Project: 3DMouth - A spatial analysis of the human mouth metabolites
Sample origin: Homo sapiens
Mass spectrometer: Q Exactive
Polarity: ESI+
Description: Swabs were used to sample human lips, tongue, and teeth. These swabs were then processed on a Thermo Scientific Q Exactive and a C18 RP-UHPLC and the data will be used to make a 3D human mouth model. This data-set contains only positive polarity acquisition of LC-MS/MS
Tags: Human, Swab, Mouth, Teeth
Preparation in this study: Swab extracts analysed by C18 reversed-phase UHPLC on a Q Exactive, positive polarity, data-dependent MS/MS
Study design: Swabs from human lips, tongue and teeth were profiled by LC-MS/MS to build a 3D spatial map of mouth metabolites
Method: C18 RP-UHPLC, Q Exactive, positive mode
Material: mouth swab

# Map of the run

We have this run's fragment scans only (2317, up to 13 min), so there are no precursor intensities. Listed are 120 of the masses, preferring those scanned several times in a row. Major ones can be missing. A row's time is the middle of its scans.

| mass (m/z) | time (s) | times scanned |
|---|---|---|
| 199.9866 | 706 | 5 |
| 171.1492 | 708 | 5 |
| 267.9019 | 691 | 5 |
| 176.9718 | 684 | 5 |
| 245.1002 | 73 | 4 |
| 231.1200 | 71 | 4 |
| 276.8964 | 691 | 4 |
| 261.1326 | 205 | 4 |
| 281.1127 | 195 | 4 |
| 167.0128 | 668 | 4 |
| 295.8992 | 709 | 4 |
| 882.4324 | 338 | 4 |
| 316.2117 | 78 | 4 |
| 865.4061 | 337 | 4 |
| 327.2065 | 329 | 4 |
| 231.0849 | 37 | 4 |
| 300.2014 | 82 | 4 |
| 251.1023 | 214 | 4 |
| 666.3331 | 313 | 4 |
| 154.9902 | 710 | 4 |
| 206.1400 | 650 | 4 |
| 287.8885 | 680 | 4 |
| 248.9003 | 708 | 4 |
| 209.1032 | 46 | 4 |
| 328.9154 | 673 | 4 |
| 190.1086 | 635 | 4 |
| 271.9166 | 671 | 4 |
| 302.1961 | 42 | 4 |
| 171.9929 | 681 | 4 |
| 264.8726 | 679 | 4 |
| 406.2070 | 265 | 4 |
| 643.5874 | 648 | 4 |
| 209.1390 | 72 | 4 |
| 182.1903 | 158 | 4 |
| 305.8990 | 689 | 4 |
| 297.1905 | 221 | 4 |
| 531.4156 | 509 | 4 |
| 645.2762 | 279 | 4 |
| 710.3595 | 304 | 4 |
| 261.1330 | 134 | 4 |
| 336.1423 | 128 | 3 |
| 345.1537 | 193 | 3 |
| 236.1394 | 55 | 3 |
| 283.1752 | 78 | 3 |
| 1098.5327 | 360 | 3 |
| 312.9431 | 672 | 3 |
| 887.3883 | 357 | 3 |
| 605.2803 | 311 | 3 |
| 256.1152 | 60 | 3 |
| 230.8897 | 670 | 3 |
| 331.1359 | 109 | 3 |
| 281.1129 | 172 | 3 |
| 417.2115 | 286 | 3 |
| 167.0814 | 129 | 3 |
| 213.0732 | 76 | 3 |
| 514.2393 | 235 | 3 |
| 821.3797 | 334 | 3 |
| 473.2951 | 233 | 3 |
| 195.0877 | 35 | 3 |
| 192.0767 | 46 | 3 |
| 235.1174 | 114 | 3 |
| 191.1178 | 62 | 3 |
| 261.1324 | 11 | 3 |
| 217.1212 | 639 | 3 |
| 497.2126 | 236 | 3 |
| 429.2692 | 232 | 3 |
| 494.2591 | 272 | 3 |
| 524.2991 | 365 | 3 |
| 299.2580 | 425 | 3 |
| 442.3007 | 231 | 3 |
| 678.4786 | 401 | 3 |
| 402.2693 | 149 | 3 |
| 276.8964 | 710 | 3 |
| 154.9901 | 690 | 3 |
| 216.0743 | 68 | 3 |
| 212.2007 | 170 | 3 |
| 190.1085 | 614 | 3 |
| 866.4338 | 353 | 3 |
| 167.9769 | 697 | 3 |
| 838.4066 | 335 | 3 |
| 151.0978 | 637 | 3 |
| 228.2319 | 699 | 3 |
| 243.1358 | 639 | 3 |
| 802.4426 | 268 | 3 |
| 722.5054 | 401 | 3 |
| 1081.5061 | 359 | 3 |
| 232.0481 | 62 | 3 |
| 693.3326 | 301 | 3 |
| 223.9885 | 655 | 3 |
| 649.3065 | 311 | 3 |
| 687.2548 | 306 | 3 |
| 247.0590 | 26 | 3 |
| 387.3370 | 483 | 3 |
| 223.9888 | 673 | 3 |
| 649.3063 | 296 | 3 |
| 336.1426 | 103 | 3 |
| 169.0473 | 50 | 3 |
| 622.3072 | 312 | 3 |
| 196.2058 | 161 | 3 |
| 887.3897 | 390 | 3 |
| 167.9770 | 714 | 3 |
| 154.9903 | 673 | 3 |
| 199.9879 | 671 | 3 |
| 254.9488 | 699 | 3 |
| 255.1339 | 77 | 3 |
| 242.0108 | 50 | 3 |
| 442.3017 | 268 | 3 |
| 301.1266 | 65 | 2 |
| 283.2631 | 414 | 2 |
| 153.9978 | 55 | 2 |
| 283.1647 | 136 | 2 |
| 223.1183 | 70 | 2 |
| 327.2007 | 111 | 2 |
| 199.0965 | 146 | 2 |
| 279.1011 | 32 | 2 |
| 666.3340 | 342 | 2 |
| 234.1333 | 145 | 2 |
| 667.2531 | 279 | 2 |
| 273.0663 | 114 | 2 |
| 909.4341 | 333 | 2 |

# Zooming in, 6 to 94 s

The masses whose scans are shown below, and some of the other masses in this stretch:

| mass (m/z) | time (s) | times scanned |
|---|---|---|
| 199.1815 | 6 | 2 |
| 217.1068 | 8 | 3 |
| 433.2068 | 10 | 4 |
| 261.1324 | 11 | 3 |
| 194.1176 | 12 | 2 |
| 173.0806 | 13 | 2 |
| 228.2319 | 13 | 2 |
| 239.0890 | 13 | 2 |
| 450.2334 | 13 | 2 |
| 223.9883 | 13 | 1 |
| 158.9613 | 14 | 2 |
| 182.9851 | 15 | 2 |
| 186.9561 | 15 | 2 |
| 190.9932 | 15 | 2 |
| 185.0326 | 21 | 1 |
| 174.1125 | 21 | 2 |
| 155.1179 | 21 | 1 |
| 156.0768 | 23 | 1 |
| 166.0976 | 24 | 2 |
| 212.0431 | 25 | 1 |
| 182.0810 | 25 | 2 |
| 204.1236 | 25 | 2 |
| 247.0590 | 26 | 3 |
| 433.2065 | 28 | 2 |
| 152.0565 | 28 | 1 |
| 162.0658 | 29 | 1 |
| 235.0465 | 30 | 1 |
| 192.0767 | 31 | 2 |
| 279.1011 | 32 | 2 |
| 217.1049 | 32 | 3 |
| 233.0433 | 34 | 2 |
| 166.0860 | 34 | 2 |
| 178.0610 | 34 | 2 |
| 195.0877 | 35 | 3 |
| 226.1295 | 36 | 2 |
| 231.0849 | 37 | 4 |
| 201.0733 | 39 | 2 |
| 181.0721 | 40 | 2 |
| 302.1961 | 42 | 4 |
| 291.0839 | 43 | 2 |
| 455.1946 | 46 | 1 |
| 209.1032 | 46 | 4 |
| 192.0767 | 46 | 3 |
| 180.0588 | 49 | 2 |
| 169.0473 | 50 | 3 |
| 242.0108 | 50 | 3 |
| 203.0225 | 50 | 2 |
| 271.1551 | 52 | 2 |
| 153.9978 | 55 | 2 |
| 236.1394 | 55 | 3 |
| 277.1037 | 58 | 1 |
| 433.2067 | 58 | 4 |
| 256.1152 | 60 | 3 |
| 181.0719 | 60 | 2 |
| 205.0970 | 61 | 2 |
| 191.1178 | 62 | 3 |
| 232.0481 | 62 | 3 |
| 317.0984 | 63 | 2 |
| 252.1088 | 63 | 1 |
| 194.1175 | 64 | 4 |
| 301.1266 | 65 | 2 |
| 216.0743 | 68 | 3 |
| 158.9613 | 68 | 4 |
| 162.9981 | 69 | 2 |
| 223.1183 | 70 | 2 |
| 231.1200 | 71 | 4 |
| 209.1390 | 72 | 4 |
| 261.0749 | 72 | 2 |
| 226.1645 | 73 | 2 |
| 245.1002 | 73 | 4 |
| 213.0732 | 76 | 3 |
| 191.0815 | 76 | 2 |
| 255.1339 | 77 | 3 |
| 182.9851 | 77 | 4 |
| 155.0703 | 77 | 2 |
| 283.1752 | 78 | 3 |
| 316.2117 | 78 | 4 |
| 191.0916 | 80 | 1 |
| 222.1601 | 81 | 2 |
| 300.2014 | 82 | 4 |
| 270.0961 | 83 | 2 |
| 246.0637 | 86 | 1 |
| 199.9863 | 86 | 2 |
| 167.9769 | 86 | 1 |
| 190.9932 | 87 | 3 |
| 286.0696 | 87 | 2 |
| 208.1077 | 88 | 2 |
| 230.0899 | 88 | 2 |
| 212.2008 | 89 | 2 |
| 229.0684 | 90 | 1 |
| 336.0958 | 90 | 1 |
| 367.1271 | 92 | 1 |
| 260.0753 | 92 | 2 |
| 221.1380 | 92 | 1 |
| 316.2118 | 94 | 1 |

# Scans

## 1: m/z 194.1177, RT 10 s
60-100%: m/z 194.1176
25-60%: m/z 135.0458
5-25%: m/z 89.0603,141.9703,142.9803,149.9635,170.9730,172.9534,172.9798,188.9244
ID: Best ion formula, uncertain: C11H16NO2+.

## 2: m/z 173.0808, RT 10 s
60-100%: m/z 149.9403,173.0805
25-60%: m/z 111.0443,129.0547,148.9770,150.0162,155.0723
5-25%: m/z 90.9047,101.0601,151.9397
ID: Fragment formulas: 129.0547 C6H9O3+, 111.0443 C6H7O2+, 101.0601 C5H9O2+. Ion formula C8H13O4+; adduct and structure open. Some main peaks are unassigned, so the spectrum may be mixed.

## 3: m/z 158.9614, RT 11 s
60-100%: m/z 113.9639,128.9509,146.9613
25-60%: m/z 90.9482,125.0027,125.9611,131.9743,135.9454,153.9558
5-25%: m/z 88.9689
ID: Reads as salt cluster ion.

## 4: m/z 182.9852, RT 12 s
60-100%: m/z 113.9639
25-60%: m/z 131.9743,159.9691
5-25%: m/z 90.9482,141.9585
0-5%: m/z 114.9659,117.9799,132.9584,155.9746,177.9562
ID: Reads as inorganic or metal-containing ion.

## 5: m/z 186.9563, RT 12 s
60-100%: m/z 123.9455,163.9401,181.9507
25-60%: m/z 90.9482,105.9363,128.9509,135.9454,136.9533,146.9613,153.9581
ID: Reads as inorganic or metal-containing ion.

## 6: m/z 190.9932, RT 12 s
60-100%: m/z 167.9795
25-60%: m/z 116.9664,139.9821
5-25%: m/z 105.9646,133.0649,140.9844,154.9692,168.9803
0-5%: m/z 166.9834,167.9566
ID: Reads as inorganic or metal-containing ion.

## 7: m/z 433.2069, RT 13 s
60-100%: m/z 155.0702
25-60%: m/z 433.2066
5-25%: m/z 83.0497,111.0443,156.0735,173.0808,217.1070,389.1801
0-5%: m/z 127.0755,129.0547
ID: Assigned ions: 389.1801 C18H29O9+, 217.1070 C10H17O5+, 173.0808 C8H13O4+, 129.0547 C6H9O3+, 111.0443 C6H7O2+, 83.0497 C5H7O+. Tentatively 1,4,7,14,17,20-hexaoxacyclohexacosane-8,13,21,26-tetrone, O=C1CCCCC(=O)OCCOCCOC(=O)CCCCC(=O)OCCOCCO1 (C20H32O10, [M+H]+).
Candidates for C20H32O10 [M+H]+, with the chance of each:
1,4,7,14,17,20-hexaoxacyclohexacosane-8,13,21,26-tetrone, O=C1CCCCC(=O)OCCOCCOC(=O)CCCCC(=O)OCCOCCO1, p=0.67
none of these, p=0.33

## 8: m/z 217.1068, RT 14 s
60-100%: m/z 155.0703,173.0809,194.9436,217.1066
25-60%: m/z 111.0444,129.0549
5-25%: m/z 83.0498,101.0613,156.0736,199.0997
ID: Tentatively Lactone G (AA-DEG), O=C1CCCCC(=O)OCCOCCO1 (C10H16O5, [M+H]+). A better scan would help confirm this.
Candidates for C10H16O5 [M+H]+, with the chance of each:
Lactone G (AA-DEG), O=C1CCCCC(=O)OCCOCCO1, p=0.58
none of these, p=0.42

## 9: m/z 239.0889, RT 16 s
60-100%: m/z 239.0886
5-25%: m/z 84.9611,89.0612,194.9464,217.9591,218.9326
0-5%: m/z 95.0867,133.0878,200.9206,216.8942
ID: Best ion formula, uncertain: C10H16NaO5+. Another ion of the same compound would help confirm this.

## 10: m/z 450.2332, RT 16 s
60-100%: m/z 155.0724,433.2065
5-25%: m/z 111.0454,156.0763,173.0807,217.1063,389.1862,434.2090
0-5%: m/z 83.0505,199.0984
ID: Losses from the precursor: NH3 to 433.2065. Best ion formula, uncertain: C20H36NO10+. A better scan would help confirm this.

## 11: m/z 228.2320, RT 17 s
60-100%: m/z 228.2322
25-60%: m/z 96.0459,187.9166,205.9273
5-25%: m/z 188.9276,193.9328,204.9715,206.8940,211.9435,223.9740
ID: Best ion formula, uncertain: C14H30NO+. A better scan would help confirm this.

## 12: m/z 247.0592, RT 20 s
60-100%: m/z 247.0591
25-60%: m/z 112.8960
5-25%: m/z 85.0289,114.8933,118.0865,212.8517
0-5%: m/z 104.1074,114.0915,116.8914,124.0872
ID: Small ions: 124.0872 C6H10N3+, 118.0865 C5H12NO2+, 85.0289 C4H5O2+.

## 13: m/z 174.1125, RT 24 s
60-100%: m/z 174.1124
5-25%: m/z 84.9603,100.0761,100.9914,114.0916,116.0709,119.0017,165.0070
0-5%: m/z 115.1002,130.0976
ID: Losses from the precursor: C2H4O2 to 114.0916. Assigned product ions: 114.0916 C6H12NO+, 100.0761 C5H10NO+. C8H16NO3+; most likely C8H15NO3 as [M+H]+. No structure assigned.

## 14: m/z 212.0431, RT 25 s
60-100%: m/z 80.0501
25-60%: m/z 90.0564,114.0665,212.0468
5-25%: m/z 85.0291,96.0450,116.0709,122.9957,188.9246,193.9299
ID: Losses from the precursor: H3PO4 to 114.0665. Tentatively Phosphocreatine, CN(CC(=O)O)C(=N)NP(=O)(O)O (C4H10N3O5P, [M+H]+). Likely class: Carboxylic acids and derivatives.
Candidates for C4H10N3O5P [M+H]+, with the chance of each:
Phosphocreatine, CN(CC(=O)O)C(=N)NP(=O)(O)O, p=0.68
none of these, p=0.32

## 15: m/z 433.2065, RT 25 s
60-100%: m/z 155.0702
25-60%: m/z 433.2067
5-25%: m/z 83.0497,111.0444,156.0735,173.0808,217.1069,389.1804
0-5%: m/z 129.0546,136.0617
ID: Assigned ions: 217.1069 C10H17O5+, 173.0808 C8H13O4+, 111.0444 C6H7O2+. Tentatively 1,4,7,14,17,20-hexaoxacyclohexacosane-8,13,21,26-tetrone, O=C1CCCCC(=O)OCCOCCOC(=O)CCCCC(=O)OCCOCCO1 (C20H32O10, [M+H]+). Likely class: Carboxylic acids and derivatives.
Candidates for C20H32O10 [M+H]+, with the chance of each:
1,4,7,14,17,20-hexaoxacyclohexacosane-8,13,21,26-tetrone, O=C1CCCCC(=O)OCCOCCOC(=O)CCCCC(=O)OCCOCCO1, p=0.67
none of these, p=0.33

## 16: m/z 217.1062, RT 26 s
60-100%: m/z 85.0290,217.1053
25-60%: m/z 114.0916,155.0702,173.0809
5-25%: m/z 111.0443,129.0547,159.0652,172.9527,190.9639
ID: Best ion formula, uncertain: C9H14N4NaO+. A better scan would help confirm this.

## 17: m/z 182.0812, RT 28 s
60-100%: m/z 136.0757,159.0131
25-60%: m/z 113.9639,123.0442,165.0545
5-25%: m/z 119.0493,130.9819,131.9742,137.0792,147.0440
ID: Losses from the precursor: NH3 to 165.0545, H2O + NH3 to 147.0440, CH2O2 to 136.0757. Tentatively Tyrosine, NC(Cc1ccc(O)cc1)C(=O)O (C9H11NO3, [M+H]+). A better scan would help confirm this.
Candidates for C9H11NO3 [M+H]+, with the chance of each:
Tyrosine, NC(Cc1ccc(O)cc1)C(=O)O, p=0.57
none of these, p=0.43

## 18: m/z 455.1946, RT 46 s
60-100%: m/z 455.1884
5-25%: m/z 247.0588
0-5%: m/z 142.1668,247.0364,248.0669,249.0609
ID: Ranked ion formulas (unconfirmed): C19H37O8P2+ 0.28.

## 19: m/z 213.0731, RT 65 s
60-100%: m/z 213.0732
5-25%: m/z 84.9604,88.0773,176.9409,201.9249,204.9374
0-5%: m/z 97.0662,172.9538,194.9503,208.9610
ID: Best ion formula, uncertain: C8H14NaO5+. A better scan would help confirm this.

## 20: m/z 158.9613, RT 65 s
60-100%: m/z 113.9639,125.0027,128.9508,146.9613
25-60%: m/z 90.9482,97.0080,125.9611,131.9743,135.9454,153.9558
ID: Reads as salt cluster ion.

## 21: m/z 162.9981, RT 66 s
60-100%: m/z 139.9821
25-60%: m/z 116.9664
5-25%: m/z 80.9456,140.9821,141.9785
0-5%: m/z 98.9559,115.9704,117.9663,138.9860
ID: Reads as inorganic or metal-containing ion.

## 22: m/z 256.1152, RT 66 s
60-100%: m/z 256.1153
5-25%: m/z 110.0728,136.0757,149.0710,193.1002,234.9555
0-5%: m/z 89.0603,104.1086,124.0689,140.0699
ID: Ion formula C10H19NNaO5+; adduct and structure open. Another ion of the same compound would help confirm this.

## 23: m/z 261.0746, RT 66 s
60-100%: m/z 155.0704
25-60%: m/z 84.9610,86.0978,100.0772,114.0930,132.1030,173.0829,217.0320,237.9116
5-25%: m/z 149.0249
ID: Small ions: 132.1030 C6H14NO2+.

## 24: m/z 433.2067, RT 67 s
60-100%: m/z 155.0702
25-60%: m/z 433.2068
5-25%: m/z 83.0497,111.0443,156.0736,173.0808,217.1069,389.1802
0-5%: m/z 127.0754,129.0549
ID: Fragment formulas: 217.1069 C10H17O5+, 173.0808 C8H13O4+, 111.0443 C6H7O2+. Tentatively 1,4,7,14,17,20-hexaoxacyclohexacosane-8,13,21,26-tetrone, O=C1CCCCC(=O)OCCOCCOC(=O)CCCCC(=O)OCCOCCO1 (C20H32O10, [M+H]+). Likely class: Carboxylic acids and derivatives.
Candidates for C20H32O10 [M+H]+, with the chance of each:
1,4,7,14,17,20-hexaoxacyclohexacosane-8,13,21,26-tetrone, O=C1CCCCC(=O)OCCOCCOC(=O)CCCCC(=O)OCCOCCO1, p=0.67
none of these, p=0.33

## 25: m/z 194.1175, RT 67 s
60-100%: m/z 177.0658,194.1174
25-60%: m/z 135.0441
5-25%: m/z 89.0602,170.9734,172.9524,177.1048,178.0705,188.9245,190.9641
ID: Losses from the precursor: C3H9N to 135.0441. Ion formula C11H16NO2+; adduct and structure open.

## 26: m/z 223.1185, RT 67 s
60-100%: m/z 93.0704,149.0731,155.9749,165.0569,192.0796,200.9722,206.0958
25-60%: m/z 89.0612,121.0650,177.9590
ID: Best ion formula, uncertain: C9H19O6+. A better scan would help confirm this. Some main peaks are unassigned, so the spectrum may be mixed.

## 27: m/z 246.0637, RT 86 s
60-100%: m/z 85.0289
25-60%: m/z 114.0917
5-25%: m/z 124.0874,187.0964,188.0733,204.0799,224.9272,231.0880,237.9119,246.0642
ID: Best ion formula, uncertain: C10H13KN3O2+. Another ion of the same compound would help confirm this.

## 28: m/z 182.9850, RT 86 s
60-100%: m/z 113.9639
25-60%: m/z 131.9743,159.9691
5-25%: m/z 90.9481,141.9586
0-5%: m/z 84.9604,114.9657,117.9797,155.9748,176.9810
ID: Reads as inorganic or metal-containing ion.

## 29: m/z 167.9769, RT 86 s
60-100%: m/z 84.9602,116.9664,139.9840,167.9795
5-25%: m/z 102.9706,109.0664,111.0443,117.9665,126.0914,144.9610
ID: Reads as inorganic or metal-containing ion.

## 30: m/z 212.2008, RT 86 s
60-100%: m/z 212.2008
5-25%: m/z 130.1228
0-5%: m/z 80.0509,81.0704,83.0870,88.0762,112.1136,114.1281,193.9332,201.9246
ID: Fragments: 130.1228 C7H16NO+, 114.1281 C7H16N+. C13H26NO+; most likely C13H25NO as [M+H]+. No structure assigned.

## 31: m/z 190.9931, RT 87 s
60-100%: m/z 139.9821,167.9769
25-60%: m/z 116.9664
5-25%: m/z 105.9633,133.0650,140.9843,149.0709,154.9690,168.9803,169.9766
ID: Reads as inorganic or metal-containing ion.

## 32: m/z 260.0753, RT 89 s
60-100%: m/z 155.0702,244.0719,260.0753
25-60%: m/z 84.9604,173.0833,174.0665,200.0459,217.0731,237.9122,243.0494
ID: Losses from the precursor: NH3 to 243.0494. Best ion formula, uncertain: C9H11N5NaO3+. A better scan would help confirm this.

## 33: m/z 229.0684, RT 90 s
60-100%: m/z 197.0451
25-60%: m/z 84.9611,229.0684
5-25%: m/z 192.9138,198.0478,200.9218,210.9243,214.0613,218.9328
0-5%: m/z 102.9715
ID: Best ion formula, uncertain: C8H14NaO6+. The call may need more than this one scan.

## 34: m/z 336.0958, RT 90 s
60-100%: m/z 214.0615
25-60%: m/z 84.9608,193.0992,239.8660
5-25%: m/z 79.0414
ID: Best ion formula, uncertain: C16H15N3NaO4+.
Candidates for C16H15N3O4 [M+Na]+, with the chance of each:
Mitonafide, CN(C)CCN1C(=O)c2cccc3cc([N+](=O)[O-])cc(c23)C1=O, p=0.14
none of these, p=0.86

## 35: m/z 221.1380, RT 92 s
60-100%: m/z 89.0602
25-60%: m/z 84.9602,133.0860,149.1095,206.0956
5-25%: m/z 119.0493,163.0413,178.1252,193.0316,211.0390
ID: Assigned ions: 119.0493 C8H7O+, 89.0602 C4H9O2+. C10H21O5+; most likely C10H20O5 as [M+H]+. No structure assigned.

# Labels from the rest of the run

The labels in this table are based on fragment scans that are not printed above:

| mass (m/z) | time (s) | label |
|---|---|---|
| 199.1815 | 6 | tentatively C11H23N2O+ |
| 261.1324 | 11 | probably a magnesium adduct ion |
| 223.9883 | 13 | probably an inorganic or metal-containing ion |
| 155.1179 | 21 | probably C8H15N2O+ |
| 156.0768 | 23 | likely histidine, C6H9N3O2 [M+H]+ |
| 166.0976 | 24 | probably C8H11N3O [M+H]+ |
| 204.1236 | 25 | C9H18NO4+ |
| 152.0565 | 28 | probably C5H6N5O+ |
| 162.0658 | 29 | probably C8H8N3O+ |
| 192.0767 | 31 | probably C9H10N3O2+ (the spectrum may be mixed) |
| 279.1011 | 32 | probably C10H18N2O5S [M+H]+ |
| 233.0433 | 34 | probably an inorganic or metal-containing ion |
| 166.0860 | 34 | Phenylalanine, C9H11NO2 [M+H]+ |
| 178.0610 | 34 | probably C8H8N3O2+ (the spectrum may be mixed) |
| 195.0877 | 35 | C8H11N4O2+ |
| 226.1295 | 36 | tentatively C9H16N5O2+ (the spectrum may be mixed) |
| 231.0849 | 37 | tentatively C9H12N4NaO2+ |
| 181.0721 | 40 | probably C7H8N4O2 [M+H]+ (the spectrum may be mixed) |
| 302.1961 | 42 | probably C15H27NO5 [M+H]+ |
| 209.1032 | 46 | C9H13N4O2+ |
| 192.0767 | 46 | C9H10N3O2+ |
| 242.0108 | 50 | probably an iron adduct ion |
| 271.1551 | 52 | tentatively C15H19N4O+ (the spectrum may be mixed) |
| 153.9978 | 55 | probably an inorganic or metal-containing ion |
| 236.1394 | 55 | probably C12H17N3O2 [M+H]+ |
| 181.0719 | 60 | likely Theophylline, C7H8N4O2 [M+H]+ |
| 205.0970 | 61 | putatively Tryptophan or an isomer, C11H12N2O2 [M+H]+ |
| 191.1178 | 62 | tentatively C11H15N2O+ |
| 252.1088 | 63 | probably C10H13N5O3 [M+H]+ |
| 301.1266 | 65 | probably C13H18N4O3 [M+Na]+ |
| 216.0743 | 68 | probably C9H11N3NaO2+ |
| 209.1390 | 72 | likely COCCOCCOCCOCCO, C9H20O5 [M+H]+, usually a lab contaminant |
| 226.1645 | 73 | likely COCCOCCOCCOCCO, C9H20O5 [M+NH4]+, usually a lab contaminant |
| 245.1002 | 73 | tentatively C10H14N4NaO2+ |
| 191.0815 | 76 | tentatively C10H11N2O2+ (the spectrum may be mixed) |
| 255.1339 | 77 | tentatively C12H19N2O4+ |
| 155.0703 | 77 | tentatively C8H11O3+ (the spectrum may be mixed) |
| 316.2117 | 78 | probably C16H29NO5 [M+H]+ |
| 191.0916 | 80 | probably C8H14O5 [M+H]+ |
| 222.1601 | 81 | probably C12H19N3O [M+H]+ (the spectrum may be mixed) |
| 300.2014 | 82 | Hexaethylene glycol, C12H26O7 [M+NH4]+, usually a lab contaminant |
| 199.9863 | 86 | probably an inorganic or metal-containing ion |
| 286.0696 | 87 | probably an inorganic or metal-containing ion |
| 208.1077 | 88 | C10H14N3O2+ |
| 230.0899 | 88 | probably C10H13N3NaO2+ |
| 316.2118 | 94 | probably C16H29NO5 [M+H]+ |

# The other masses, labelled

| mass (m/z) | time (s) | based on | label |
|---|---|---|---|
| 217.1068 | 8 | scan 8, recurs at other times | tentatively Lactone G (AA-DEG), C10H16O5 [M+H]+, usually a lab contaminant (perhaps background, or a peak's tail) |
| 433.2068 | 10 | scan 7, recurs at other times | tentatively 1,4,7,14,17,20-hexaoxacyclohexacosane-8,13,21,26-tetrone, C20H32O10 [M+H]+, usually a lab contaminant (perhaps background, or a peak's tail) |
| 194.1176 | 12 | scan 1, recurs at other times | tentatively C11H16NO2+ (perhaps background, or a peak's tail) |
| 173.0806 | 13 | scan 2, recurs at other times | probably C8H13O4+ (the spectrum may be mixed) (perhaps background, or a peak's tail) |
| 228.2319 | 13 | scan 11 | tentatively C14H30NO+ |
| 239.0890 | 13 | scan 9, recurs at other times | tentatively C10H16NaO5+ (perhaps background, or a peak's tail) |
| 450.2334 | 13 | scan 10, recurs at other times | tentatively C20H36NO10+ (perhaps background, or a peak's tail) |
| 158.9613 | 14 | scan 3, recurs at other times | probably a salt cluster ion (perhaps background, or a peak's tail) |
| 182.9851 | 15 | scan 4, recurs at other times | probably an inorganic or metal-containing ion (perhaps background, or a peak's tail) |
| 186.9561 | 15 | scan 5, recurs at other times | probably an inorganic or metal-containing ion (perhaps background, or a peak's tail) |
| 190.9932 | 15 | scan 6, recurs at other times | probably an inorganic or metal-containing ion (perhaps background, or a peak's tail) |
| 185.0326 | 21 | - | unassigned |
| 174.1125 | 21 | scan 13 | probably C8H15NO3 [M+H]+ |
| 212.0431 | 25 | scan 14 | tentatively Phosphocreatine, C4H10N3O5P [M+H]+ |
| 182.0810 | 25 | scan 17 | tentatively Tyrosine, C9H11NO3 [M+H]+ |
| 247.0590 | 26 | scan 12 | unassigned |
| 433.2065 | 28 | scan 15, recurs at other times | tentatively 1,4,7,14,17,20-hexaoxacyclohexacosane-8,13,21,26-tetrone, C20H32O10 [M+H]+, usually a lab contaminant (perhaps background, or a peak's tail) |
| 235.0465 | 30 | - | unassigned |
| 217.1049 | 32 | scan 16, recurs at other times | tentatively C9H14N4NaO+ (perhaps background, or a peak's tail) |
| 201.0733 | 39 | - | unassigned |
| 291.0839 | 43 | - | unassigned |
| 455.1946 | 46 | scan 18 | unassigned |
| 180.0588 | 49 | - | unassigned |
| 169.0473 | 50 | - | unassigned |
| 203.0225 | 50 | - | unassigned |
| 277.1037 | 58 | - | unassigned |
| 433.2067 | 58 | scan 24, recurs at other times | tentatively 1,4,7,14,17,20-hexaoxacyclohexacosane-8,13,21,26-tetrone, C20H32O10 [M+H]+, usually a lab contaminant (perhaps background, or a peak's tail) |
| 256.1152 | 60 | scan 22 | probably C10H19NNaO5+ |
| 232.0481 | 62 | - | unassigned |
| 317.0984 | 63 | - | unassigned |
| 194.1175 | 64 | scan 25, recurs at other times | probably C11H16NO2+ (perhaps background, or a peak's tail) |
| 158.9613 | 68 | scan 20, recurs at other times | probably a salt cluster ion (perhaps background, or a peak's tail) |
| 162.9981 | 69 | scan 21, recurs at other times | probably an inorganic or metal-containing ion (perhaps background, or a peak's tail) |
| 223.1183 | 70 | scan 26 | tentatively C9H19O6+ (the spectrum may be mixed) |
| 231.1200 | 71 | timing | probably [M+Na]+ of the molecule that gives 226.1645 (likely COCCOCCOCCOCCO), usually a lab contaminant |
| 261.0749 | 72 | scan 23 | unassigned |
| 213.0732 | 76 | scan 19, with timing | probably [M+Na]+ of the molecule that gives 191.0916 (C8H14O5) |
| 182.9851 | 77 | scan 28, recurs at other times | probably an inorganic or metal-containing ion (perhaps background, or a peak's tail) |
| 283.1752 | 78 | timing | probably [M+H]+ of the molecule that gives 300.2014 (Hexaethylene glycol), usually a lab contaminant |
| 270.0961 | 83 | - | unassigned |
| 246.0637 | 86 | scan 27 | tentatively C10H13KN3O2+ |
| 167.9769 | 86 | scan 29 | probably an inorganic or metal-containing ion |
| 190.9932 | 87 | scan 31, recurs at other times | probably an inorganic or metal-containing ion (perhaps background, or a peak's tail) |
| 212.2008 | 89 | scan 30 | probably C13H25NO [M+H]+ |
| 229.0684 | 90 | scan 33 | tentatively C8H14NaO6+ |
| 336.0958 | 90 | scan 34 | tentatively C16H15N3NaO4+ |
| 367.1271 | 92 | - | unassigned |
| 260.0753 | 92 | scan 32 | tentatively C9H11N5NaO3+ |
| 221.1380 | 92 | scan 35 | probably C10H20O5 [M+H]+ |

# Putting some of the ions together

- At 73 s, 2 masses probably come from one molecule, likely COCCOCCOCCOCCO (C9H20O5), usually a lab contaminant: 226.1645 [M+NH4]+ and 231.1200 [M+Na]+.
- At 80 s, 2 masses probably come from one molecule, C8H14O5: 191.0916 [M+H]+ and 213.0732 [M+Na]+.
- At 82 s, 2 masses probably come from one molecule, Hexaethylene glycol (C12H26O7), usually a lab contaminant: 300.2014 [M+NH4]+ and 283.1752 [M+H]+.